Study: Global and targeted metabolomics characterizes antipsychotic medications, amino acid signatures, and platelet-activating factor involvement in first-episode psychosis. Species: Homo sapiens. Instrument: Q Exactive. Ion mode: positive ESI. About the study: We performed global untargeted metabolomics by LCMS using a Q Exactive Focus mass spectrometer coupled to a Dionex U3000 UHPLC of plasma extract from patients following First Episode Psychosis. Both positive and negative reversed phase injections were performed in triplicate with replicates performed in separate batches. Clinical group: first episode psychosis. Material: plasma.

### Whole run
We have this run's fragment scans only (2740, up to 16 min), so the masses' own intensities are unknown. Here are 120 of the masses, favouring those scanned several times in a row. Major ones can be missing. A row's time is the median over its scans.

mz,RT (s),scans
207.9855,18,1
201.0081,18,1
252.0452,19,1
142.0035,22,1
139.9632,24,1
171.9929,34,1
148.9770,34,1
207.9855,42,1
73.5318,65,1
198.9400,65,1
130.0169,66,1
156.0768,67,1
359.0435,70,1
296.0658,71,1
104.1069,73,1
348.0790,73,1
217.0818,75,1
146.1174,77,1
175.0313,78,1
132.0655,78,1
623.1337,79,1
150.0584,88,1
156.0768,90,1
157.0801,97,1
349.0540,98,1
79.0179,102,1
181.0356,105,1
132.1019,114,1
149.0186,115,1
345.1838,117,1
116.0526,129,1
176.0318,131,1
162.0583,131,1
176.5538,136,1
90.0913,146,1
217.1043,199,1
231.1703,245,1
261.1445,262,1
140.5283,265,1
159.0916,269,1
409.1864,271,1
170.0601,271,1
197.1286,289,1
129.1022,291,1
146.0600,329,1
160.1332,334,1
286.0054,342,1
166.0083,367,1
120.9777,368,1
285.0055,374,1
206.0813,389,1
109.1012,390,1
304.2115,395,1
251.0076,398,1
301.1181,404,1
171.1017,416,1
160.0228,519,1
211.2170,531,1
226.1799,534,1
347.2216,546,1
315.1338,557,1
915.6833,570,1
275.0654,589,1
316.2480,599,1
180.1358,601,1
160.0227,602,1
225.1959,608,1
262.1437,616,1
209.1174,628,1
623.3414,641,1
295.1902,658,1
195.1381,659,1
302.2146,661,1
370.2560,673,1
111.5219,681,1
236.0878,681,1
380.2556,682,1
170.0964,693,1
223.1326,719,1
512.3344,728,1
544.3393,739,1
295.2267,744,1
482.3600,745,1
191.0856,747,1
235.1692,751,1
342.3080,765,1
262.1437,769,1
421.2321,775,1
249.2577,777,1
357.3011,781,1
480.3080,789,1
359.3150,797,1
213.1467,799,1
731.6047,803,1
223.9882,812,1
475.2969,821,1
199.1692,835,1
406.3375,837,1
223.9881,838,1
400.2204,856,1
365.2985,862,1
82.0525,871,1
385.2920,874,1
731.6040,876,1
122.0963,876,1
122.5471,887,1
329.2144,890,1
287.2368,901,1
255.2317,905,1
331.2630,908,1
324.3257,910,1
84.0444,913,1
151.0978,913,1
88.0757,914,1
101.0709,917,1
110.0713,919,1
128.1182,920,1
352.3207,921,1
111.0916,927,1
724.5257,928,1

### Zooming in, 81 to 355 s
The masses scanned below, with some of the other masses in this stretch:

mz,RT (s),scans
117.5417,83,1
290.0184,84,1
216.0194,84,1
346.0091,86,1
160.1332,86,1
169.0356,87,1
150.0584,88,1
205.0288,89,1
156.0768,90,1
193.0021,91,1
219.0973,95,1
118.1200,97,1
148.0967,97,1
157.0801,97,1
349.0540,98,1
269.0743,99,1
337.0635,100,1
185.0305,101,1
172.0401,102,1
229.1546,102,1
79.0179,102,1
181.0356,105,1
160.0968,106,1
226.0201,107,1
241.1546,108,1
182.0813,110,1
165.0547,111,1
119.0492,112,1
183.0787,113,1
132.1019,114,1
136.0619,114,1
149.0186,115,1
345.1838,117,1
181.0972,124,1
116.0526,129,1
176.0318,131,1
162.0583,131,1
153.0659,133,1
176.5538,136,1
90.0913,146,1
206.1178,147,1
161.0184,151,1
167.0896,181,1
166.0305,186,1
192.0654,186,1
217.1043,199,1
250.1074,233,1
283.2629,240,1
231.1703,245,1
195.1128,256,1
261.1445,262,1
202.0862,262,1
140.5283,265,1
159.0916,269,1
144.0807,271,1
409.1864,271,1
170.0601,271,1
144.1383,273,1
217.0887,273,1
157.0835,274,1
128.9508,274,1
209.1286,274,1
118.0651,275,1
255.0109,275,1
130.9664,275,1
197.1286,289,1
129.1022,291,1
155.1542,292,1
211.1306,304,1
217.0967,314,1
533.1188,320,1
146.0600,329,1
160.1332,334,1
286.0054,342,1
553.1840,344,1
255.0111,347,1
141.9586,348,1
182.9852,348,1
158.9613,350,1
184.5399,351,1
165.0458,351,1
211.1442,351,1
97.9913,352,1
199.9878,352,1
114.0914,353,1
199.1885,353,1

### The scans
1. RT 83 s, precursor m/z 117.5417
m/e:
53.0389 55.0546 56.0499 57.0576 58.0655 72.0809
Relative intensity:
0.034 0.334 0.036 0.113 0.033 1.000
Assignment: No formula scored well. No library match.

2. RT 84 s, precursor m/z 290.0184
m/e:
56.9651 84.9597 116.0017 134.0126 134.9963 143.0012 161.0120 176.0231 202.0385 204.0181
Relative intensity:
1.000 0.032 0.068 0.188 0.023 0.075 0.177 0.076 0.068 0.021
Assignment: Reads as calcium adduct ion (CaC8H12NO8+). (p = 0.79)

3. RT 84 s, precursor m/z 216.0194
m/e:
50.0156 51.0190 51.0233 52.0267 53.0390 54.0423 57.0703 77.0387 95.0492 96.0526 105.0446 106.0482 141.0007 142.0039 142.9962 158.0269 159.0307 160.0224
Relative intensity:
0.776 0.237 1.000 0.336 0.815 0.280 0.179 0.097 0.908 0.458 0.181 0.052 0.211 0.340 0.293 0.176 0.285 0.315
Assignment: Fragments with one fitting formula: 77.0387 C6H5+, 51.0233 C4H3+. No formula scored well. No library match.

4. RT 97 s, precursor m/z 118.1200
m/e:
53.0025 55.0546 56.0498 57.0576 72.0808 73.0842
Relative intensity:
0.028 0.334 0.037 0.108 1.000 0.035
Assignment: Fragments with one fitting formula: 72.0808 C4H10N+. No formula scored well. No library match.

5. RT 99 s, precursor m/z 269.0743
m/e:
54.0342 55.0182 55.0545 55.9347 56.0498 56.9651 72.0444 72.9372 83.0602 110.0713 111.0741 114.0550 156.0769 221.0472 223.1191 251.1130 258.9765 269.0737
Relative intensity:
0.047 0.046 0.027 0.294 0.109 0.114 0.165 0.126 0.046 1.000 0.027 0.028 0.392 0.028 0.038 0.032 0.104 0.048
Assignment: Ion formula C9H14N2NaO6+; adduct and structure open. Another ion of the same compound would help confirm this.

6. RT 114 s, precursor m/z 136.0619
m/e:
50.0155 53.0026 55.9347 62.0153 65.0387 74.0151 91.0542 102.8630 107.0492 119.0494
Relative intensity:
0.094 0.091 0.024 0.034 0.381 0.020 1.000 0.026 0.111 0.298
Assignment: Ion formula C5H6N5+; adduct and structure open. Much of the strong signal is not assigned to this ion.

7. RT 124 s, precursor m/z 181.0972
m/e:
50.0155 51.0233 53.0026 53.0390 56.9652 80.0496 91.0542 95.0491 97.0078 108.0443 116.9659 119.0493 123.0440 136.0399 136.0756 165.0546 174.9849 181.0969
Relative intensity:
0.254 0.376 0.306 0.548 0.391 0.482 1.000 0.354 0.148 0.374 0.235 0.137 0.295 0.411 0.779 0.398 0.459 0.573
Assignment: Ion formula C9H13N2O2+; adduct and structure open. (p = 0.99).
Assigned peaks:
- 50.0155: C4H2+•
- 51.0233: C4H3+ (loss of C5H10N2O2)
- 53.0026: C3HO+ (loss of C6H12N2O)
- 53.0390: C4H5+ (loss of C5H8N2O2)
- 80.0496: C5H6N+ (loss of C4H7NO2)
- 91.0542: C7H7+ (loss of C2H6N2O2)
- 95.0491: C6H7O+ (loss of C3H6N2O)
- 108.0443: C6H6NO+ (loss of C3H7NO)
- 119.0493: C8H7O+ (loss of CH6N2O)
- 123.0440: C7H7O2+ (loss of C2H6N2)
- 136.0399: C7H6NO2+ (loss of C2H7N)
- 136.0756: C8H10NO+ (loss of CH3NO)
- 181.0969: C9H13N2O2+ precursor

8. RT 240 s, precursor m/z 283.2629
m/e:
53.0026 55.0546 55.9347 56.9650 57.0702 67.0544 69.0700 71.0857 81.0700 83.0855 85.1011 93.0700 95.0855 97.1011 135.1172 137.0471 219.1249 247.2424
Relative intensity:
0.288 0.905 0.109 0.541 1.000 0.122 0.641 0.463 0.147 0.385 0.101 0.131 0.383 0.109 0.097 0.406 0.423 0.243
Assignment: Tentatively the lipid FA 18:1 (C18H34O2, [M+H]+). (p = 0.51).
Assigned peaks:
- 53.0026: C3HO+
- 55.0546: C4H7+
- 57.0702: C4H9+
- 67.0544: C5H7+
- 69.0700: C5H9+
- 71.0857: C5H11+
- 81.0700: C6H9+
- 83.0855: C6H11+
- 85.1011: C6H13+ (loss of C12H22O2)
- 93.0700: C7H9+
- 95.0855: C7H11+ (loss of C11H24O2)
- 97.1011: C7H13+ (loss of C11H22O2)
- 135.1172: C10H15+
- 247.2424: C18H31+ (loss of 2 H2O)

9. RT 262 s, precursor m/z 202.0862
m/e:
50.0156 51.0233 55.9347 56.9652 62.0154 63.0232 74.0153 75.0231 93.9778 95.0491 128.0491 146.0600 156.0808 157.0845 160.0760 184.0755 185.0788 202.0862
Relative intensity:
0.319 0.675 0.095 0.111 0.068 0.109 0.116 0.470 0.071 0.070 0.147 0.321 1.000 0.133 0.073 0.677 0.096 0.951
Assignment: Best formula C12H11NO2 as [M+H]+; not identified further.
Assigned peaks:
- 50.0156: C4H2+•
- 51.0233: C4H3+ (loss of C8H9NO2)
- 63.0232: C5H3+ (loss of C7H9NO2)
- 95.0491: C6H7O+ (loss of C6H5NO)
- 128.0491: C9H6N+ (loss of C3H6O2)
- 146.0600: C9H8NO+ (loss of C3H4O)
- 156.0808: C11H10N+ (loss of CH2O2)
- 160.0760: C10H10NO+ (loss of C2H2O)
- 184.0755: C12H10NO+ (loss of H2O)
- 202.0862: C12H12NO2+ precursor

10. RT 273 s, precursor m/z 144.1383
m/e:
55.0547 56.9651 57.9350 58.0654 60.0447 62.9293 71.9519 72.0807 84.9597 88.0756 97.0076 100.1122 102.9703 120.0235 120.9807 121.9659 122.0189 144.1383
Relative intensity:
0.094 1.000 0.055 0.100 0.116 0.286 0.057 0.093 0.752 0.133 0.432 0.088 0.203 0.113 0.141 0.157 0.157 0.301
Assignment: Ion formula C8H18NO+; adduct and structure open. This scan alone may not settle the call. Much of the strong signal is not assigned to this ion.

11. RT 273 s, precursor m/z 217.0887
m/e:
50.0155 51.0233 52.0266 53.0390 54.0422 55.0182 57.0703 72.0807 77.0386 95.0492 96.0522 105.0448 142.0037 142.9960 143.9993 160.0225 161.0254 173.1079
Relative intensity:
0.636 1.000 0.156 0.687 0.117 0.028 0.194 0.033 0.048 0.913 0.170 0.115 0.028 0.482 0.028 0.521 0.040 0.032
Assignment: Fragments with one fitting formula: 95.0492 C6H7O+, 57.0703 C4H9+, 53.0390 C4H5+, 51.0233 C4H3+. Candidate ion formulas, none certain: C10H17O3S+ 0.22. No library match.

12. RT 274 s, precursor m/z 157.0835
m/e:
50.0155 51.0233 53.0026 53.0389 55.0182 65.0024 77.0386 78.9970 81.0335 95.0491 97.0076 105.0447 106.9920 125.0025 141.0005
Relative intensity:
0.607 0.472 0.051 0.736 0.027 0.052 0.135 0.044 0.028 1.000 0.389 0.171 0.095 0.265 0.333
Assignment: Ion formula probably C6H14NaO3+. This spectrum alone may not be enough to confirm it.

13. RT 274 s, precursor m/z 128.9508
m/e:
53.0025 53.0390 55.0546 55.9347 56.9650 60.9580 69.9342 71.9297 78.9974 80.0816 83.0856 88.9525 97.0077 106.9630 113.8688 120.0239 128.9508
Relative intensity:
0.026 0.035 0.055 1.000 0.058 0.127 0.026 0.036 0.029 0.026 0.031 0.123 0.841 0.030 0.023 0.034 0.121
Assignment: Reads as iron adduct ion (FeC2H3NO2+). (p = 0.97)

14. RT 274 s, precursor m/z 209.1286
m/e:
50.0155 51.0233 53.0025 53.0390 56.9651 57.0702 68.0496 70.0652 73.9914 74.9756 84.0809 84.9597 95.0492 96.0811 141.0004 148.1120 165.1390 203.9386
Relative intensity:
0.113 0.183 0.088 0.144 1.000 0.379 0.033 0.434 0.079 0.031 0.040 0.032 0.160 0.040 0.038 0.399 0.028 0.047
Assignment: Ion formula probably C11H17N2O2+. This spectrum alone may not be enough to confirm it. (p = 0.71).
Assigned peaks:
- 50.0155: C4H2+•
- 51.0233: C4H3+ (loss of C7H14N2O2)
- 53.0025: C3HO+ (loss of C8H16N2O)
- 53.0390: C4H5+ (loss of C7H12N2O2)
- 57.0702: C4H9+ (loss of C7H8N2O2)
- 70.0652: C4H8N+ (loss of C7H9NO2)
- 95.0492: C6H7O+ (loss of C5H10N2O)
- 96.0811: C6H10N+ (loss of C5H7NO2)
- 148.1120: C10H14N+ (loss of CH3NO2)

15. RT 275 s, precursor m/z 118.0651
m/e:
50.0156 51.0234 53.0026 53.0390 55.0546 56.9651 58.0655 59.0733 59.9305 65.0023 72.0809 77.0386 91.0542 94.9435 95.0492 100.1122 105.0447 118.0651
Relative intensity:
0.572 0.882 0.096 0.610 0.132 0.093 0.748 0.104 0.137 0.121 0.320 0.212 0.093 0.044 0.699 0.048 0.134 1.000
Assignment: Ion formula C8H8N+; adduct and structure open.

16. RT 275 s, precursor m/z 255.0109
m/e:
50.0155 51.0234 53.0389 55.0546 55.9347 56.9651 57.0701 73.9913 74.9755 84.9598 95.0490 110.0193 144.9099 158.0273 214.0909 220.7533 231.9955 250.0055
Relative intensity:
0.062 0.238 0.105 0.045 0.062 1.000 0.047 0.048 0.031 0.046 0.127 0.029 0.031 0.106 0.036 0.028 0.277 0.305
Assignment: Fragments with one fitting formula: 53.0389 C4H5+, 51.0234 C4H3+. No formula scored well. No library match.

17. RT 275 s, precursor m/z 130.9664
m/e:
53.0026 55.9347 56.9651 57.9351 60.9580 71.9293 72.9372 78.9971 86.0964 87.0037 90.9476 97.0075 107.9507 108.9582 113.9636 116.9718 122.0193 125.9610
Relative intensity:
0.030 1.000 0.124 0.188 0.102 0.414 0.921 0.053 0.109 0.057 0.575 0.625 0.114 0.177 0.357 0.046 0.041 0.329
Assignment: Reads as inorganic or metal-containing ion. (p = 0.80)

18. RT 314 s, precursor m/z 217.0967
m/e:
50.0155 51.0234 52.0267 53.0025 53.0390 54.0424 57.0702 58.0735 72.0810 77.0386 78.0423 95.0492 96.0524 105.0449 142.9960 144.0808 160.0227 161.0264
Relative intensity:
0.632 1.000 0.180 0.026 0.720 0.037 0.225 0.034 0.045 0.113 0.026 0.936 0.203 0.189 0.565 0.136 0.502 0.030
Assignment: Ion formula probably C12H13N2O2+. (p = 0.89).
Assigned peaks:
- 50.0155: C4H2+•
- 51.0234: C4H3+ (loss of C8H10N2O2)
- 53.0390: C4H5+ (loss of C8H8N2O2)
- 57.0702: C4H9+ (loss of C8H4N2O2)
- 77.0386: C6H5+ (loss of C6H8N2O2)
- 95.0492: C6H7O+ (loss of C6H6N2O)
- 105.0449: C6H5N2+ (loss of C6H8O2)
- 144.0808: C10H10N+ (loss of C2H3NO2)

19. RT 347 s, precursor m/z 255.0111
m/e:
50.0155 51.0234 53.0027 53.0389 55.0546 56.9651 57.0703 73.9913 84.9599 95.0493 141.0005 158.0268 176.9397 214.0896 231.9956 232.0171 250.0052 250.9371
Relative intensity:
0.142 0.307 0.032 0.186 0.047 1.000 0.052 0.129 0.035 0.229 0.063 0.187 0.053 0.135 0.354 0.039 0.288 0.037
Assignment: Fragments with one fitting formula: 53.0389 C4H5+, 51.0234 C4H3+. No formula scored well. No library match.

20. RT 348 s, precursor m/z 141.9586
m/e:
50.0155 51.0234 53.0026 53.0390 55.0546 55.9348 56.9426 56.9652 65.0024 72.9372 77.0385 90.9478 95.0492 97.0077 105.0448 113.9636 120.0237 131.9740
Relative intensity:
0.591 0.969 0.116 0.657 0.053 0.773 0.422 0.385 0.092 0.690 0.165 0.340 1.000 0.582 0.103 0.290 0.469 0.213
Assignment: Reads as iron adduct ion (FeC3H4NO2+). (p = 0.97)

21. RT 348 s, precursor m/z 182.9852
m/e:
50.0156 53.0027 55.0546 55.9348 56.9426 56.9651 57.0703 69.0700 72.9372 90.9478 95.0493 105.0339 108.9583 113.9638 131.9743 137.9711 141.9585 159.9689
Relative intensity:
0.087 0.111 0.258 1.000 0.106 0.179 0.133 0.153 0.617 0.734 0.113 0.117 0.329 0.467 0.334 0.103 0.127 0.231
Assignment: Reads as inorganic or metal-containing ion. (p = 0.80)

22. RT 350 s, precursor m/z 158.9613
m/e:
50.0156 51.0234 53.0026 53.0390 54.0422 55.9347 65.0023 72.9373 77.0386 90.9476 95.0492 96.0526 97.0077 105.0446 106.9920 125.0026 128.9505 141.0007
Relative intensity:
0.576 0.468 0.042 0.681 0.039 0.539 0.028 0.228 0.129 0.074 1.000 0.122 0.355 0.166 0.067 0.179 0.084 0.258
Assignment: No formula scored well. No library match.

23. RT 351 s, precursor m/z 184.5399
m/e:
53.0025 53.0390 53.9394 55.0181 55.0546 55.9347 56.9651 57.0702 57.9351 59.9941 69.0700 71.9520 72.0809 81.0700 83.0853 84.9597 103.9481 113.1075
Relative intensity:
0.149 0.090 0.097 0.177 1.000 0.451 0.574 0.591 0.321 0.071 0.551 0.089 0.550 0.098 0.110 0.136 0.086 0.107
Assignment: No formula scored well. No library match.

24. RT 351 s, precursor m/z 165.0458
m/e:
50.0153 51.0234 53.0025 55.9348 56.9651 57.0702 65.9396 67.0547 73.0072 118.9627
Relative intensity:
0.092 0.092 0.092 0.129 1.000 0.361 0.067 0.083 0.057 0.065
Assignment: Fragments with one fitting formula: 51.0234 C4H3+. No formula scored well. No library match.

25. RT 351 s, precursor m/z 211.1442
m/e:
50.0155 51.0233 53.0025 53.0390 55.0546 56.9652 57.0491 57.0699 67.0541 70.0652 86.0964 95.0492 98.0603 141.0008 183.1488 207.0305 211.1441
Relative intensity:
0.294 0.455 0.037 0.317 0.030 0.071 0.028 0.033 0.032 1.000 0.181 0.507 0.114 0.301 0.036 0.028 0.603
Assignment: [M+H]+ of C11H18N2O2; a weak lead is Cyclo(proline-leucine), CC(C)CC1NC(=O)C2CCCN2C1=O or something close to it. (p = 0.63). Class: Carboxylic acids and derivatives.
Assigned peaks:
- 50.0155: C4H2+•
- 51.0233: C4H3+ (loss of C7H16N2O2)
- 53.0390: C4H5+ (loss of C7H14N2O2)
- 70.0652: C4H8N+ (loss of C7H11NO2)
- 86.0964: C5H12N+ (loss of C6H7NO2)
- 95.0492: C6H7O+ (loss of C5H12N2O)
- 98.0603: C5H8NO+ (loss of C6H11NO)
- 211.1441: C11H19N2O2+ precursor
Structure candidates for C11H18N2O2 [M+H]+, most likely first:
- 0.40 Cyclo(proline-leucine), CC(C)CC1NC(=O)C2CCCN2C1=O
- 0.04 CC(C)C1CC(=O)N2CCCC2C(=O)N1
- 0.56 other

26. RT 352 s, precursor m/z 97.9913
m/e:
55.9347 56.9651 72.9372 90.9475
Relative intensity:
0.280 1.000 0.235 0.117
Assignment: Reads as inorganic or metal-containing ion. (p = 0.80)

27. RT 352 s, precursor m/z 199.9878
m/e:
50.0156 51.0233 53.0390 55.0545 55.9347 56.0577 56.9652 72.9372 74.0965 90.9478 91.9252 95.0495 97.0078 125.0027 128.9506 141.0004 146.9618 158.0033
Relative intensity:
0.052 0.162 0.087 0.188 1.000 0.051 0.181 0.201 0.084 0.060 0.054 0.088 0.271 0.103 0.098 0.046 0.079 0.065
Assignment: Reads as iron adduct ion (FeC5H8N2O3+). (p = 0.50)

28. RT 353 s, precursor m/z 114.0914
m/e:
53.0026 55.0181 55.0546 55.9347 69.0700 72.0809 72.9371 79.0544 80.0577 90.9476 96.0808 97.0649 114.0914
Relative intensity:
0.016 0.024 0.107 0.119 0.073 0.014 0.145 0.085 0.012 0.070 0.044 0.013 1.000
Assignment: Ion formula C6H12NO+; adduct and structure open. (p = 1.00).
Assigned peaks:
- 53.0026: C3HO+
- 55.0181: C3H3O+ (loss of C3H9N)
- 55.0546: C4H7+ (loss of C2H5NO)
- 69.0700: C5H9+ (loss of CH3NO)
- 72.0809: C4H10N+ (loss of C2H2O)
- 79.0544: C6H7+ (loss of H2O + NH3)
- 96.0808: C6H10N+ (loss of H2O)
- 97.0649: C6H9O+ (loss of NH3)
- 114.0914: C6H12NO+ precursor

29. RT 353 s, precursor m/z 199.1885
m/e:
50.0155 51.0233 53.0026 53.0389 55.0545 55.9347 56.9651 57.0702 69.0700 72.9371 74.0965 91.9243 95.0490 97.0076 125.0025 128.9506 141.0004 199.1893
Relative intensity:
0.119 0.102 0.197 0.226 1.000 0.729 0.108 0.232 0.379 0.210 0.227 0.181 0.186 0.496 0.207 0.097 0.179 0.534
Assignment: Fragments with one fitting formula: 74.0965 C4H12N+. No formula scored well. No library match.

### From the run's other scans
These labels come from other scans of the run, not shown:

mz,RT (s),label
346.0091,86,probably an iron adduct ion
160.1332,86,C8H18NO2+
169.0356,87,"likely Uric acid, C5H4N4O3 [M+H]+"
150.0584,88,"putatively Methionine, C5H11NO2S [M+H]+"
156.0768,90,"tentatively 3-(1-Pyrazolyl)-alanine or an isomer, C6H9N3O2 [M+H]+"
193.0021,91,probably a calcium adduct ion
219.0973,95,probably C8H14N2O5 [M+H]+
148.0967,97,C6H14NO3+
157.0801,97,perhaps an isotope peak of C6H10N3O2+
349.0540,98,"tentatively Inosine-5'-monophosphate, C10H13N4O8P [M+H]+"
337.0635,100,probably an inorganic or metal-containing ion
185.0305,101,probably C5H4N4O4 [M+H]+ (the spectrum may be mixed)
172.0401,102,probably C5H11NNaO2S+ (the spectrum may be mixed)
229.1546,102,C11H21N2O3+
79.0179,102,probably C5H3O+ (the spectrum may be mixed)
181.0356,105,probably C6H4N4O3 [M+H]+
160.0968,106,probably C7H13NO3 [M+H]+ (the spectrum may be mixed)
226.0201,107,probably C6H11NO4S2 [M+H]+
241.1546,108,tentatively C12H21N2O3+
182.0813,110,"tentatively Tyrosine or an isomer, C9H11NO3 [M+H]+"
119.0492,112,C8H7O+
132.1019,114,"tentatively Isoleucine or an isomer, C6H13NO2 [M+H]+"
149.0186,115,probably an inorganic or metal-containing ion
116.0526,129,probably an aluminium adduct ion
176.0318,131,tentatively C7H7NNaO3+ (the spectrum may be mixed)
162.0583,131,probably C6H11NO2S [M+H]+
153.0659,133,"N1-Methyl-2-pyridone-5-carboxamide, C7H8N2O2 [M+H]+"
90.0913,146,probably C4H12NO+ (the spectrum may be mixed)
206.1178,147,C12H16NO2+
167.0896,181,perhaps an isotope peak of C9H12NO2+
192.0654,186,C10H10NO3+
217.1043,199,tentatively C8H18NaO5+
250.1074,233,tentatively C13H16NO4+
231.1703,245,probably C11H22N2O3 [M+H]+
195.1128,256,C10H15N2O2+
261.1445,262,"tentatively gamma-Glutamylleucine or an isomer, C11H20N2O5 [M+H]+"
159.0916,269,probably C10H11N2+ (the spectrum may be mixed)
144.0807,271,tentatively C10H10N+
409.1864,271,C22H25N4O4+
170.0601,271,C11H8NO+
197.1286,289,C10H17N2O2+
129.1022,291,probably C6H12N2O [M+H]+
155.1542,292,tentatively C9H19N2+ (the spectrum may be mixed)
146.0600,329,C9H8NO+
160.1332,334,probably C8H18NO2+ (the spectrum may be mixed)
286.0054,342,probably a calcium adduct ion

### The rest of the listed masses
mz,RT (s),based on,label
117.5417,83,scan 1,unassigned
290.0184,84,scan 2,probably a calcium adduct ion
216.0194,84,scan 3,unassigned
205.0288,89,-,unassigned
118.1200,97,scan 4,unassigned
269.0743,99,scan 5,probably C9H14N2NaO6+
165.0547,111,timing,probably [M+H-NH3]+ of the molecule that gives 182.0813 (tentatively Tyrosine or an isomer)
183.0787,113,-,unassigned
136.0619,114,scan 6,probably C5H6N5+ (the spectrum may be mixed)
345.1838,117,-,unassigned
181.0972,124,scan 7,C9H13N2O2+
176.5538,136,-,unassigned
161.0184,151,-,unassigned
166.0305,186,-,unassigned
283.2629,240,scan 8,"tentatively FA 18:1, C18H34O2 [M+H]+"
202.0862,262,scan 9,probably C12H11NO2 [M+H]+
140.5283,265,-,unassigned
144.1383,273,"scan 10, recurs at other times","probably C8H18NO+ (the spectrum may be mixed) (perhaps background, or a peak's tail)"
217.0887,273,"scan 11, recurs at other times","unassigned (perhaps background, or a peak's tail)"
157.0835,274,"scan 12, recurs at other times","tentatively C6H14NaO3+ (perhaps background, or a peak's tail)"
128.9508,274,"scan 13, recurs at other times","probably an iron adduct ion (perhaps background, or a peak's tail)"
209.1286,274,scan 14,tentatively C11H17N2O2+
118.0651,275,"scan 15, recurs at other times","probably C8H8N+ (perhaps background, or a peak's tail)"
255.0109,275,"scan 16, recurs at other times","unassigned (perhaps background, or a peak's tail)"
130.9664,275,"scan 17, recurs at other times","probably an inorganic or metal-containing ion (perhaps background, or a peak's tail)"
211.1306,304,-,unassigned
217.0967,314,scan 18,tentatively C12H13N2O2+
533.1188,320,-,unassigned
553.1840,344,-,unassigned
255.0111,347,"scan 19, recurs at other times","unassigned (perhaps background, or a peak's tail)"
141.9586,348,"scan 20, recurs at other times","probably an iron adduct ion (perhaps background, or a peak's tail)"
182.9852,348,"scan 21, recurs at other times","probably an inorganic or metal-containing ion (perhaps background, or a peak's tail)"
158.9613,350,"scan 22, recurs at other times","unassigned (perhaps background, or a peak's tail)"
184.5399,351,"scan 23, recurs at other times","unassigned (perhaps background, or a peak's tail)"
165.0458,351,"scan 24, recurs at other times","unassigned (perhaps background, or a peak's tail)"
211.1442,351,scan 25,"tentatively Cyclo(proline-leucine) or an isomer, C11H18N2O2 [M+H]+"
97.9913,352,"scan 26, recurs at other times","probably an inorganic or metal-containing ion (perhaps background, or a peak's tail)"
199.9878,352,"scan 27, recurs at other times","probably an iron adduct ion (perhaps background, or a peak's tail)"
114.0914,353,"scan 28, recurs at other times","C6H12NO+ (perhaps background, or a peak's tail)"
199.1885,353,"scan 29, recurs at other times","unassigned (perhaps background, or a peak's tail)"

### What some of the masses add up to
- At 110 s, 2 masses probably come from one molecule, tentatively Tyrosine or an isomer (C9H11NO3): 182.0813 [M+H]+ and 165.0547 [M+H-NH3]+.